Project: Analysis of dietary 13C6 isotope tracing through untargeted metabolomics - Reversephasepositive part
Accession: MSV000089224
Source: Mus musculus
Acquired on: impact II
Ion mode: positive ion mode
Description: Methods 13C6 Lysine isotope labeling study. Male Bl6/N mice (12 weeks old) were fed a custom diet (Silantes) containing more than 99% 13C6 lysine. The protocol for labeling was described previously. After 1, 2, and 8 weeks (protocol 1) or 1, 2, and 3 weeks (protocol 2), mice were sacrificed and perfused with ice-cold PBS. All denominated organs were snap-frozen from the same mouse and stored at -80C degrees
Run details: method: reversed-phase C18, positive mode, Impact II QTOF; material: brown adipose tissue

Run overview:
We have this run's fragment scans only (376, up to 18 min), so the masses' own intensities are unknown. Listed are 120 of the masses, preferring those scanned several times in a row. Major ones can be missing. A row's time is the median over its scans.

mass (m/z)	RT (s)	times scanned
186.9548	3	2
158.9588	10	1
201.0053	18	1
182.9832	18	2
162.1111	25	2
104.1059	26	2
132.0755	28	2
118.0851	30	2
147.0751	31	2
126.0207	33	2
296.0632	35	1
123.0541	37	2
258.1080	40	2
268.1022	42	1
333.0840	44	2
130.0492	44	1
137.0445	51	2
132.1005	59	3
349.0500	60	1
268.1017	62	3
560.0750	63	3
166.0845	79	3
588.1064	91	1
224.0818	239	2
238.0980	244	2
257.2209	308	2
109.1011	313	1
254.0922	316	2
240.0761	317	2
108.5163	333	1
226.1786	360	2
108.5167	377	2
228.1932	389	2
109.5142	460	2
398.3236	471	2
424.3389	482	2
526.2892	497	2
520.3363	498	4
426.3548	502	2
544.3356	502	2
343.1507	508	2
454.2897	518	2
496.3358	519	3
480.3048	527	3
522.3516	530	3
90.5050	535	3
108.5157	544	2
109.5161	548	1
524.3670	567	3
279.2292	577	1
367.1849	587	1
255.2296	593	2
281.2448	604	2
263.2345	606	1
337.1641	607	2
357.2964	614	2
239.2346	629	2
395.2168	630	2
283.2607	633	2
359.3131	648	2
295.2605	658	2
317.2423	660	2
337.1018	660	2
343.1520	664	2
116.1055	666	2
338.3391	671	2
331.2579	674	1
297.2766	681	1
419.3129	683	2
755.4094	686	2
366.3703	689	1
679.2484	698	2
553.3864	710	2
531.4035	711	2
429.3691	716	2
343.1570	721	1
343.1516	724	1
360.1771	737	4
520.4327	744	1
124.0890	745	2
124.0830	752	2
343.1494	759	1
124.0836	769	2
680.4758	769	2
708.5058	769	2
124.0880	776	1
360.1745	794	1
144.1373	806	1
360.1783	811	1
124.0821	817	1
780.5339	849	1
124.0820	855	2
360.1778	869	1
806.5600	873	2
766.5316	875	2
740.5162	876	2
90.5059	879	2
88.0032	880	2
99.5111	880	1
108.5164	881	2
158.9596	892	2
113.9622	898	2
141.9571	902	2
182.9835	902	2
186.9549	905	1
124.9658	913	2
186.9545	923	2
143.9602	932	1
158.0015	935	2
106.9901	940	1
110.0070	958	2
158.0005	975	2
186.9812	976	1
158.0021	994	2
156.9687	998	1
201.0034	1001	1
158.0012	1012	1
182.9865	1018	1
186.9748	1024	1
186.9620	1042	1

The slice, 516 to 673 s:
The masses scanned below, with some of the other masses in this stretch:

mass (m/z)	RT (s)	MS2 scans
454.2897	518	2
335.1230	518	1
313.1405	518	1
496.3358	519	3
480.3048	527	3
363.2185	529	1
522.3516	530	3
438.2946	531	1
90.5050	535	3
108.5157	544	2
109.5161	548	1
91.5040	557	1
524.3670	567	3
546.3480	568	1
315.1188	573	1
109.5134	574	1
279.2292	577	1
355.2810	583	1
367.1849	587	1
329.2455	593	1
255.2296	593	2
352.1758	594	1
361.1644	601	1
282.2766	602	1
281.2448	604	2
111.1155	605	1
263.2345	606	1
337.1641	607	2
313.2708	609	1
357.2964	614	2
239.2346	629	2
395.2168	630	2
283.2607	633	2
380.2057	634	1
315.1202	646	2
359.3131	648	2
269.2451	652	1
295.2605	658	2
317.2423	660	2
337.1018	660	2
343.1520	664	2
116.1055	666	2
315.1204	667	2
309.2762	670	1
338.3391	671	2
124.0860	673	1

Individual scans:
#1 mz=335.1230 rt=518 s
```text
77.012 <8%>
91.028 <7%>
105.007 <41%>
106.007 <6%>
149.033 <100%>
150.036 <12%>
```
The ion is C19H20NaO4+. Another ion of the same compound would help confirm this. Some main peaks are unassigned, so the spectrum may be mixed.

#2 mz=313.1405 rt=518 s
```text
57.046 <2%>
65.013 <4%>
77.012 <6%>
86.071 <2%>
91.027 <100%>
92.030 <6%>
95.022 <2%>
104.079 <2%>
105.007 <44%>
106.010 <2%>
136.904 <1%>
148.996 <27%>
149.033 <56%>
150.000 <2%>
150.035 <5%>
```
The ion is C19H21O4+. This scan alone may not settle the call. Some main peaks are unassigned, so the spectrum may be mixed.

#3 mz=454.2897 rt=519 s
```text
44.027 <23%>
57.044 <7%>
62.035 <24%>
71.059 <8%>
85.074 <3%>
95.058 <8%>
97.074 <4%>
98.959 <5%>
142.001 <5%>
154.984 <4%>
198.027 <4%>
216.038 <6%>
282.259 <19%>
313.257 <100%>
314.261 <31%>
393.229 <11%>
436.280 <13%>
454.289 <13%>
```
The ion is C21H45NO7P+. This scan alone may not settle the call.

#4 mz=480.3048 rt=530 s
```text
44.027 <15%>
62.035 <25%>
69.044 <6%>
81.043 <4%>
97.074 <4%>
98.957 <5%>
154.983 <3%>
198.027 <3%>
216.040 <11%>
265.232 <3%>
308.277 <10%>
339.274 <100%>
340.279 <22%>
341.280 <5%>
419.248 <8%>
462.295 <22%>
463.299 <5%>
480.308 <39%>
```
Likely formula C23H46NO7P ([M+H]+, ion C23H47NO7P+). Class: Glycerophospholipids. This scan alone may not settle the call.
Assigned peaks: 462.295: C23H45NO6P+ (loss of H2O); 480.308: precursor

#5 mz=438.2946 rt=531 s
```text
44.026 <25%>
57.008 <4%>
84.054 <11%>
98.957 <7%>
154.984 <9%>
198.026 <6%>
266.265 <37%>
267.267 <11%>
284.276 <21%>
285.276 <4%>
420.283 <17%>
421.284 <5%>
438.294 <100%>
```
The ion is C21H45NO6P+. This scan alone may not settle the call.

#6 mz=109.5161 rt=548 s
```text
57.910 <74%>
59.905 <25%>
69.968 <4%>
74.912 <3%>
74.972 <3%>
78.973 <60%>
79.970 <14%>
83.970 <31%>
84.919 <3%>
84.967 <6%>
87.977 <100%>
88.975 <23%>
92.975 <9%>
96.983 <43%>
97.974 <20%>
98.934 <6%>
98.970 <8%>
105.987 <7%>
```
Likely inorganic or metal-containing ion.

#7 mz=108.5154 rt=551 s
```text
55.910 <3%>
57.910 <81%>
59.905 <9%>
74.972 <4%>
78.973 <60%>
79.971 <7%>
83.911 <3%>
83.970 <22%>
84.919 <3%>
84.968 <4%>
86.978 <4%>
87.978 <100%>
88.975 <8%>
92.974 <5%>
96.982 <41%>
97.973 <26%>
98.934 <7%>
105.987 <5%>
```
Likely inorganic or metal-containing ion.

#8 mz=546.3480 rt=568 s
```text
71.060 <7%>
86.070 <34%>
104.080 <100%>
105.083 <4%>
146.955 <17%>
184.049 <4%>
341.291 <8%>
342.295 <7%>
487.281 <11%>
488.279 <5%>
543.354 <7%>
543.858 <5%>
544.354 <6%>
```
The ion is C26H54NNaO7P+. This scan alone may not settle the call.

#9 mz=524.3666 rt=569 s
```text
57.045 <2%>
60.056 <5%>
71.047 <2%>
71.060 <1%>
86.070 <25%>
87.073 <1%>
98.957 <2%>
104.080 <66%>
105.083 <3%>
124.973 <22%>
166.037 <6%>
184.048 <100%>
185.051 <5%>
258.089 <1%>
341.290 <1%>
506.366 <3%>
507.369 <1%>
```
The ion is C26H55NO7P+. This scan alone may not settle the call. Some main peaks are unassigned, so the spectrum may be mixed.

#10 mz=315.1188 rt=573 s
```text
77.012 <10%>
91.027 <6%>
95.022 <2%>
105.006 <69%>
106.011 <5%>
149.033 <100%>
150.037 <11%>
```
Best ion formula, uncertain: C18H19O5+. This scan alone may not settle the call. Some main peaks are unassigned, so the spectrum may be mixed.

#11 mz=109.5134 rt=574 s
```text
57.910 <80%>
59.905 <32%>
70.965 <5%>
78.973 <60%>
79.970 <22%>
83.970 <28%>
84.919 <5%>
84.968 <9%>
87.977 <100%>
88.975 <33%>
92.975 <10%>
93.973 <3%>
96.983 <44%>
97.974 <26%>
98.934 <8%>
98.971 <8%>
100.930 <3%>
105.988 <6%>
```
Likely inorganic or metal-containing ion.

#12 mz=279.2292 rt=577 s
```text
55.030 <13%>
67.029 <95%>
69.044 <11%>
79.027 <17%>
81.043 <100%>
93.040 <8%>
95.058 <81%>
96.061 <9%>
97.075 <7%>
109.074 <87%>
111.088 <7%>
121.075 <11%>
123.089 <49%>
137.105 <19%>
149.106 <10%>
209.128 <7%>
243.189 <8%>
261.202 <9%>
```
Best ion formula, uncertain: C18H31O2+. This scan alone may not settle the call. Some main peaks are unassigned, so the spectrum may be mixed.

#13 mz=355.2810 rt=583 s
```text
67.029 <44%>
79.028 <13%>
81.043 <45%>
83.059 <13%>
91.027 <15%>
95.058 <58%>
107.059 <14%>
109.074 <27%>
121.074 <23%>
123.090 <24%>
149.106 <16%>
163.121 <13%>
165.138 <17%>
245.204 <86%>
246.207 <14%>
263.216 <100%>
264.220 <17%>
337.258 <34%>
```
Best ion formula, uncertain: C21H39O4+. This scan alone may not settle the call. Some main peaks are unassigned, so the spectrum may be mixed.

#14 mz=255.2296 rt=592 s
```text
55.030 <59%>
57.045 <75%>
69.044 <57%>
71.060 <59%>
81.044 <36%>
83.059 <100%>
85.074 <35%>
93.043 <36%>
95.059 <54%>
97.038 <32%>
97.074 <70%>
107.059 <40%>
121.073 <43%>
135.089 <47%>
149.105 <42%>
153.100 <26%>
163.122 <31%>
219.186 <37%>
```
The ion is C16H31O2+. This scan alone may not settle the call. Some main peaks are unassigned, so the spectrum may be mixed.

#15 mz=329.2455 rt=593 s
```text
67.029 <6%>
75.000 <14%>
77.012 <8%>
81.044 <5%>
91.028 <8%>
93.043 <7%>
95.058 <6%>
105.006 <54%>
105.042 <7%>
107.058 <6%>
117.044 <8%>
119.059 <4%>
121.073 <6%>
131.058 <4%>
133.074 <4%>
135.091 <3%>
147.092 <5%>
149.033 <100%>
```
The ion is C22H33O2+. This scan alone may not settle the call. Some main peaks are unassigned, so the spectrum may be mixed.

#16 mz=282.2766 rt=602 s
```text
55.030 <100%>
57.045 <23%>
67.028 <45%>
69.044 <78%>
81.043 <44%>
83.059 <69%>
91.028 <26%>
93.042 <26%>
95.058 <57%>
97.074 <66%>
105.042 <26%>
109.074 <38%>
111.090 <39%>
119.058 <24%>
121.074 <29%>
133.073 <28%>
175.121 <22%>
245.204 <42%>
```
Best ion formula, uncertain: C18H36NO+. Some main peaks are unassigned, so the spectrum may be mixed.

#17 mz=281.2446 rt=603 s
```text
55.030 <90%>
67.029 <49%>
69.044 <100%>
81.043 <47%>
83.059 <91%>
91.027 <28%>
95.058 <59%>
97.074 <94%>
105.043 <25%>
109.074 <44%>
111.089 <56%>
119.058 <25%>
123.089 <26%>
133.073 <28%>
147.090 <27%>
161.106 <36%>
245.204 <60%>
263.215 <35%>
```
Best ion formula, uncertain: C18H33O2+. This scan alone may not settle the call. Some main peaks are unassigned, so the spectrum may be mixed.

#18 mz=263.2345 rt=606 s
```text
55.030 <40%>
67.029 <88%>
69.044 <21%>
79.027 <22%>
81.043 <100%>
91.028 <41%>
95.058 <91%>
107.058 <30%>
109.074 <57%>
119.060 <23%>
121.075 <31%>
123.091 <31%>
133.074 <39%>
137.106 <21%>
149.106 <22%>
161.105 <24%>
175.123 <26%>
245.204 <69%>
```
Formula: undetermined. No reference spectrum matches.

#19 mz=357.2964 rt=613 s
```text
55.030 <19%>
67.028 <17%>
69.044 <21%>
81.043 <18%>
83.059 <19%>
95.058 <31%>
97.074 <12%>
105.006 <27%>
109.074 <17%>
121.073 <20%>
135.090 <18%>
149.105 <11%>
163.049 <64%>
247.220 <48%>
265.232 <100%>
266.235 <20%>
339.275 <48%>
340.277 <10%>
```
Best ion formula, uncertain: C21H41O4+. This scan alone may not settle the call. Some main peaks are unassigned, so the spectrum may be mixed.

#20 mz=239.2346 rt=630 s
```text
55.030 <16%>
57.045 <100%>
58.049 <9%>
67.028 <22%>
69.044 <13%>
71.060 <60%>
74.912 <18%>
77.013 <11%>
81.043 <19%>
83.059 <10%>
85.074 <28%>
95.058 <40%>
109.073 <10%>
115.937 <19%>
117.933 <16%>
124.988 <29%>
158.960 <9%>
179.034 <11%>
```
Best ion formula, uncertain: C16H31O+. This scan alone may not settle the call. Some main peaks are unassigned, so the spectrum may be mixed.

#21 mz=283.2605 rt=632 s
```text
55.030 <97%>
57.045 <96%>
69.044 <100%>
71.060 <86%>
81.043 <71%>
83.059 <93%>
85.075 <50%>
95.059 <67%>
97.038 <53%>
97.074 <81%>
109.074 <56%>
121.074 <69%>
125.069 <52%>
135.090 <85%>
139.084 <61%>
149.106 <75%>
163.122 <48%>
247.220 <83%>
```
Best ion formula, uncertain: C18H35O2+. Some main peaks are unassigned, so the spectrum may be mixed.

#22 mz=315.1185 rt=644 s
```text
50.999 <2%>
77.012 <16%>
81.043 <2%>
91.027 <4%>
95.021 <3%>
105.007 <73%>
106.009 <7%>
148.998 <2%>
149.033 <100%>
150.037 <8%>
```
Best ion formula, uncertain: C18H19O5+. This scan alone may not settle the call. Some main peaks are unassigned, so the spectrum may be mixed.

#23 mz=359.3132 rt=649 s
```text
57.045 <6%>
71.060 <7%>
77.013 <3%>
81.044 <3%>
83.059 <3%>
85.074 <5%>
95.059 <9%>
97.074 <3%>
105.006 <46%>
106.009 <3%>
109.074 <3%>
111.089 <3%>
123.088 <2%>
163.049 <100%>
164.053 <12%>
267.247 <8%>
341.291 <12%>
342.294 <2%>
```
The ion is C21H43O4+. This scan alone may not settle the call. Some main peaks are unassigned, so the spectrum may be mixed.

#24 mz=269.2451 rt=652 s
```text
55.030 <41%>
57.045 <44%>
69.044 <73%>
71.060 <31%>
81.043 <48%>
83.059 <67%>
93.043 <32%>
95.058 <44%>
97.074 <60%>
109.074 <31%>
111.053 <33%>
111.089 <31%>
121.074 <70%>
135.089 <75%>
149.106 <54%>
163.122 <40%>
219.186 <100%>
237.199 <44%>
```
Formula: undetermined. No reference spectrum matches.

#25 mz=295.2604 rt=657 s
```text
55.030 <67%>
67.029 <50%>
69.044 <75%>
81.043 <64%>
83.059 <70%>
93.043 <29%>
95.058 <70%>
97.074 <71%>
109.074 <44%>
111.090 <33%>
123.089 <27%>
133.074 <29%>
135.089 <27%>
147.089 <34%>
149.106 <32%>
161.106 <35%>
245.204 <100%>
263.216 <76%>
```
Formula: undetermined. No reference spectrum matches.

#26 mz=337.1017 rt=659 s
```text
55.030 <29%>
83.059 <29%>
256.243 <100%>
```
The ion is C18H18NaO5+. Another ion of the same compound would help confirm this.

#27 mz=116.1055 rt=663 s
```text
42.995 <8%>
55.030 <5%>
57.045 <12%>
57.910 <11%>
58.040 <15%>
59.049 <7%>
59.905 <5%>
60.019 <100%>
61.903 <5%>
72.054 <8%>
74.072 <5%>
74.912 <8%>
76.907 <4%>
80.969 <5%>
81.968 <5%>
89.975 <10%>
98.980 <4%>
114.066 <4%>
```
The ion is C6H14NO+. This scan alone may not settle the call. Some main peaks are unassigned, so the spectrum may be mixed.

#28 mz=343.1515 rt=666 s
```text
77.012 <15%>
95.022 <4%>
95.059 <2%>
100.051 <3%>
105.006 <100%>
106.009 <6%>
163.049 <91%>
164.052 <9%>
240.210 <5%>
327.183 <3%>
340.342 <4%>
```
The ion is C20H23O5+. This scan alone may not settle the call. Some main peaks are unassigned, so the spectrum may be mixed.

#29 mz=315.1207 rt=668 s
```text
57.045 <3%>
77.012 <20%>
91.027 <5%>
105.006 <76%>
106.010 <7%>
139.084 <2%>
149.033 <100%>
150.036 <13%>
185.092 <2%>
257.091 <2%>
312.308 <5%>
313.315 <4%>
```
The ion is C18H19O5+. This scan alone may not settle the call. Some main peaks are unassigned, so the spectrum may be mixed.

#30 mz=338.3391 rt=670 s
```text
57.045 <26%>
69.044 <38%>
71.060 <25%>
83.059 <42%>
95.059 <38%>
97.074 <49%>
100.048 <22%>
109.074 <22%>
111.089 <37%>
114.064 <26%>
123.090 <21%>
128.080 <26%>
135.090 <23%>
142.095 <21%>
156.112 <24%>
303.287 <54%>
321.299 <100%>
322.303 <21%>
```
Best ion formula, uncertain: C22H44NO+. This scan alone may not settle the call.

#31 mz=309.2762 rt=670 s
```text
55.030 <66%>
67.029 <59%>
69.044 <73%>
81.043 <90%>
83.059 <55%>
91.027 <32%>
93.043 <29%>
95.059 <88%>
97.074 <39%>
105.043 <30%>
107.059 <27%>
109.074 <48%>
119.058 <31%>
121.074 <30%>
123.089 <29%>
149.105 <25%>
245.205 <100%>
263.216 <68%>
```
Formula: undetermined. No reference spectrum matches.

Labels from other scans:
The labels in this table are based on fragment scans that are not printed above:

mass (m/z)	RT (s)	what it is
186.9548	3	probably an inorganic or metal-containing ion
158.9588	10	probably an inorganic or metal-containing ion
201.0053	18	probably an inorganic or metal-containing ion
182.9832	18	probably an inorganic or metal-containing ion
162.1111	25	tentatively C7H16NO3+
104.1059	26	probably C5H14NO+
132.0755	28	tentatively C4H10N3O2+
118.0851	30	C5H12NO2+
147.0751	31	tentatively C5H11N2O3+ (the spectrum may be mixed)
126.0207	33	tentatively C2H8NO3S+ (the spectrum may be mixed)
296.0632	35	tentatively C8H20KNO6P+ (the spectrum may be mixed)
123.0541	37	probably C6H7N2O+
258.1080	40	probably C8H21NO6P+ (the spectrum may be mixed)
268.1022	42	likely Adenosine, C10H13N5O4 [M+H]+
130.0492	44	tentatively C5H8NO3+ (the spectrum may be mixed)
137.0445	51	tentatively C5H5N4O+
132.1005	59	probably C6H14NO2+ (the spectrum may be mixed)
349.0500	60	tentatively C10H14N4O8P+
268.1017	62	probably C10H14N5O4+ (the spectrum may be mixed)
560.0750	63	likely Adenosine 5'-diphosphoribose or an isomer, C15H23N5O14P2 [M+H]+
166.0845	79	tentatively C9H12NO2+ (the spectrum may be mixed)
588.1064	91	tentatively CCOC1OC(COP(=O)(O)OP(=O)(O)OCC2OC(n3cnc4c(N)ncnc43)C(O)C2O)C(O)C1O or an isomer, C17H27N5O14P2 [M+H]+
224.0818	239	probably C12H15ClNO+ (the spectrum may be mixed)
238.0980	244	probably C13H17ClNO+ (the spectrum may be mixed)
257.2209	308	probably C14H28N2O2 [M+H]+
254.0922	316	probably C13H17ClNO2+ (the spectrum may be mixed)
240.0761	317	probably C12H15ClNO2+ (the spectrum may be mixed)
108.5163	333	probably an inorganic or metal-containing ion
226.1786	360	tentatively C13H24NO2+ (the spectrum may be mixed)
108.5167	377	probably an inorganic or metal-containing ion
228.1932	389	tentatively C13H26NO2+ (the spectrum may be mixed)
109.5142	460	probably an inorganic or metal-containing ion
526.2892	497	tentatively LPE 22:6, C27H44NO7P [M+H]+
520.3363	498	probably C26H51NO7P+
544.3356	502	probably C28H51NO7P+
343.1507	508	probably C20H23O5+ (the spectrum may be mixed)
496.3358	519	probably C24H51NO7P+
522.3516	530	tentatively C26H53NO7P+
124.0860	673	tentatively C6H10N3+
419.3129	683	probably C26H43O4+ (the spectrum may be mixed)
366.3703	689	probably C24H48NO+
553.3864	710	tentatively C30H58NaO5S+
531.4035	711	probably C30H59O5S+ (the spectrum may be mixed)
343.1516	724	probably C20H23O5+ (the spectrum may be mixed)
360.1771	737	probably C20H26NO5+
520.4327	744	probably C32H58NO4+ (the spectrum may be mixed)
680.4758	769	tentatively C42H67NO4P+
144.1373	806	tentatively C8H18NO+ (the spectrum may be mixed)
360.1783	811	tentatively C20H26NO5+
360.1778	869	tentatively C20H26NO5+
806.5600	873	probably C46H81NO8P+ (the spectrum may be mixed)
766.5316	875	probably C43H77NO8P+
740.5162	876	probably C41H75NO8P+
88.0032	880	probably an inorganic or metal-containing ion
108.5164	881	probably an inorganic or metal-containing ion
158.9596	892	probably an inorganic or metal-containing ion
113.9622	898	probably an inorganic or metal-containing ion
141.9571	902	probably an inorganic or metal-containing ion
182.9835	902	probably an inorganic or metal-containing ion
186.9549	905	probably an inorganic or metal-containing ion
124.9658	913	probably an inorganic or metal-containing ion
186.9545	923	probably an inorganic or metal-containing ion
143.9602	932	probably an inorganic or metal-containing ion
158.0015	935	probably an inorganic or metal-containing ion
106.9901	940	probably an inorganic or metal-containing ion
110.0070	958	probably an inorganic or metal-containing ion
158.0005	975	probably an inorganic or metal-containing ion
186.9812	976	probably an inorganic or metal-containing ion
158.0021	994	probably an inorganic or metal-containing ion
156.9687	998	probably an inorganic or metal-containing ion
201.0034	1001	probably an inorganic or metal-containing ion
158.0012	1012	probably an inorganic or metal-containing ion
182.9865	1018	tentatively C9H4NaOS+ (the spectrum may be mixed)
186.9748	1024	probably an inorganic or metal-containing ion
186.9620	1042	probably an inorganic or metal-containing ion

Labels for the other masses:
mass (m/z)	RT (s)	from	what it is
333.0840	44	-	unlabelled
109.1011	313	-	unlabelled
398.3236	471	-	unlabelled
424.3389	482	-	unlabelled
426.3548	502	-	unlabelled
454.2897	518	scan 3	probably C21H45NO7P+
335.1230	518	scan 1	probably C19H20NaO4+ (the spectrum may be mixed)
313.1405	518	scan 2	probably C19H21O4+ (the spectrum may be mixed)
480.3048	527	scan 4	probably C23H46NO7P [M+H]+
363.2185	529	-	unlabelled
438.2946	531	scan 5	probably C21H45NO6P+
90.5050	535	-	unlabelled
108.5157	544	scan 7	probably an inorganic or metal-containing ion
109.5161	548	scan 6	probably an inorganic or metal-containing ion
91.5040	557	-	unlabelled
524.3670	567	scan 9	probably C26H55NO7P+ (the spectrum may be mixed)
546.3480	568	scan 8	probably C26H54NNaO7P+
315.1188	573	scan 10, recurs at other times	tentatively C18H19O5+ (the spectrum may be mixed) (perhaps background, or a peak's tail)
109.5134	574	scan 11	probably an inorganic or metal-containing ion
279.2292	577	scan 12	tentatively C18H31O2+ (the spectrum may be mixed)
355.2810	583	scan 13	tentatively C21H39O4+ (the spectrum may be mixed)
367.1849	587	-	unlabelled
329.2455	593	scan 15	probably C22H33O2+ (the spectrum may be mixed)
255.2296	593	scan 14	probably C16H31O2+ (the spectrum may be mixed)
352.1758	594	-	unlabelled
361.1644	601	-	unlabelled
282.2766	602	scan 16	tentatively C18H36NO+ (the spectrum may be mixed)
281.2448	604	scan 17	tentatively C18H33O2+ (the spectrum may be mixed)
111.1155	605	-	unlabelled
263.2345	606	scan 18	unlabelled
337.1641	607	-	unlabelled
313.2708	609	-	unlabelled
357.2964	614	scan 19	tentatively C21H41O4+ (the spectrum may be mixed)
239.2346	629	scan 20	tentatively C16H31O+ (the spectrum may be mixed)
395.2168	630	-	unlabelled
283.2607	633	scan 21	tentatively C18H35O2+ (the spectrum may be mixed)
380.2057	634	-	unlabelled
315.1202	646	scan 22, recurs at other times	tentatively C18H19O5+ (the spectrum may be mixed) (perhaps background, or a peak's tail)
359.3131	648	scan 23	probably C21H43O4+ (the spectrum may be mixed)
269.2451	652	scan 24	unlabelled
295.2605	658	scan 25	unlabelled
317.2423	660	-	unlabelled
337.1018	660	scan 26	probably C18H18NaO5+
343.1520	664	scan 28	probably C20H23O5+ (the spectrum may be mixed)
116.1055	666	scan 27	probably C6H14NO+ (the spectrum may be mixed)
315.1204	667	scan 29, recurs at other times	probably C18H19O5+ (the spectrum may be mixed) (perhaps background, or a peak's tail)
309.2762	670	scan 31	unlabelled
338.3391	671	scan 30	tentatively C22H44NO+
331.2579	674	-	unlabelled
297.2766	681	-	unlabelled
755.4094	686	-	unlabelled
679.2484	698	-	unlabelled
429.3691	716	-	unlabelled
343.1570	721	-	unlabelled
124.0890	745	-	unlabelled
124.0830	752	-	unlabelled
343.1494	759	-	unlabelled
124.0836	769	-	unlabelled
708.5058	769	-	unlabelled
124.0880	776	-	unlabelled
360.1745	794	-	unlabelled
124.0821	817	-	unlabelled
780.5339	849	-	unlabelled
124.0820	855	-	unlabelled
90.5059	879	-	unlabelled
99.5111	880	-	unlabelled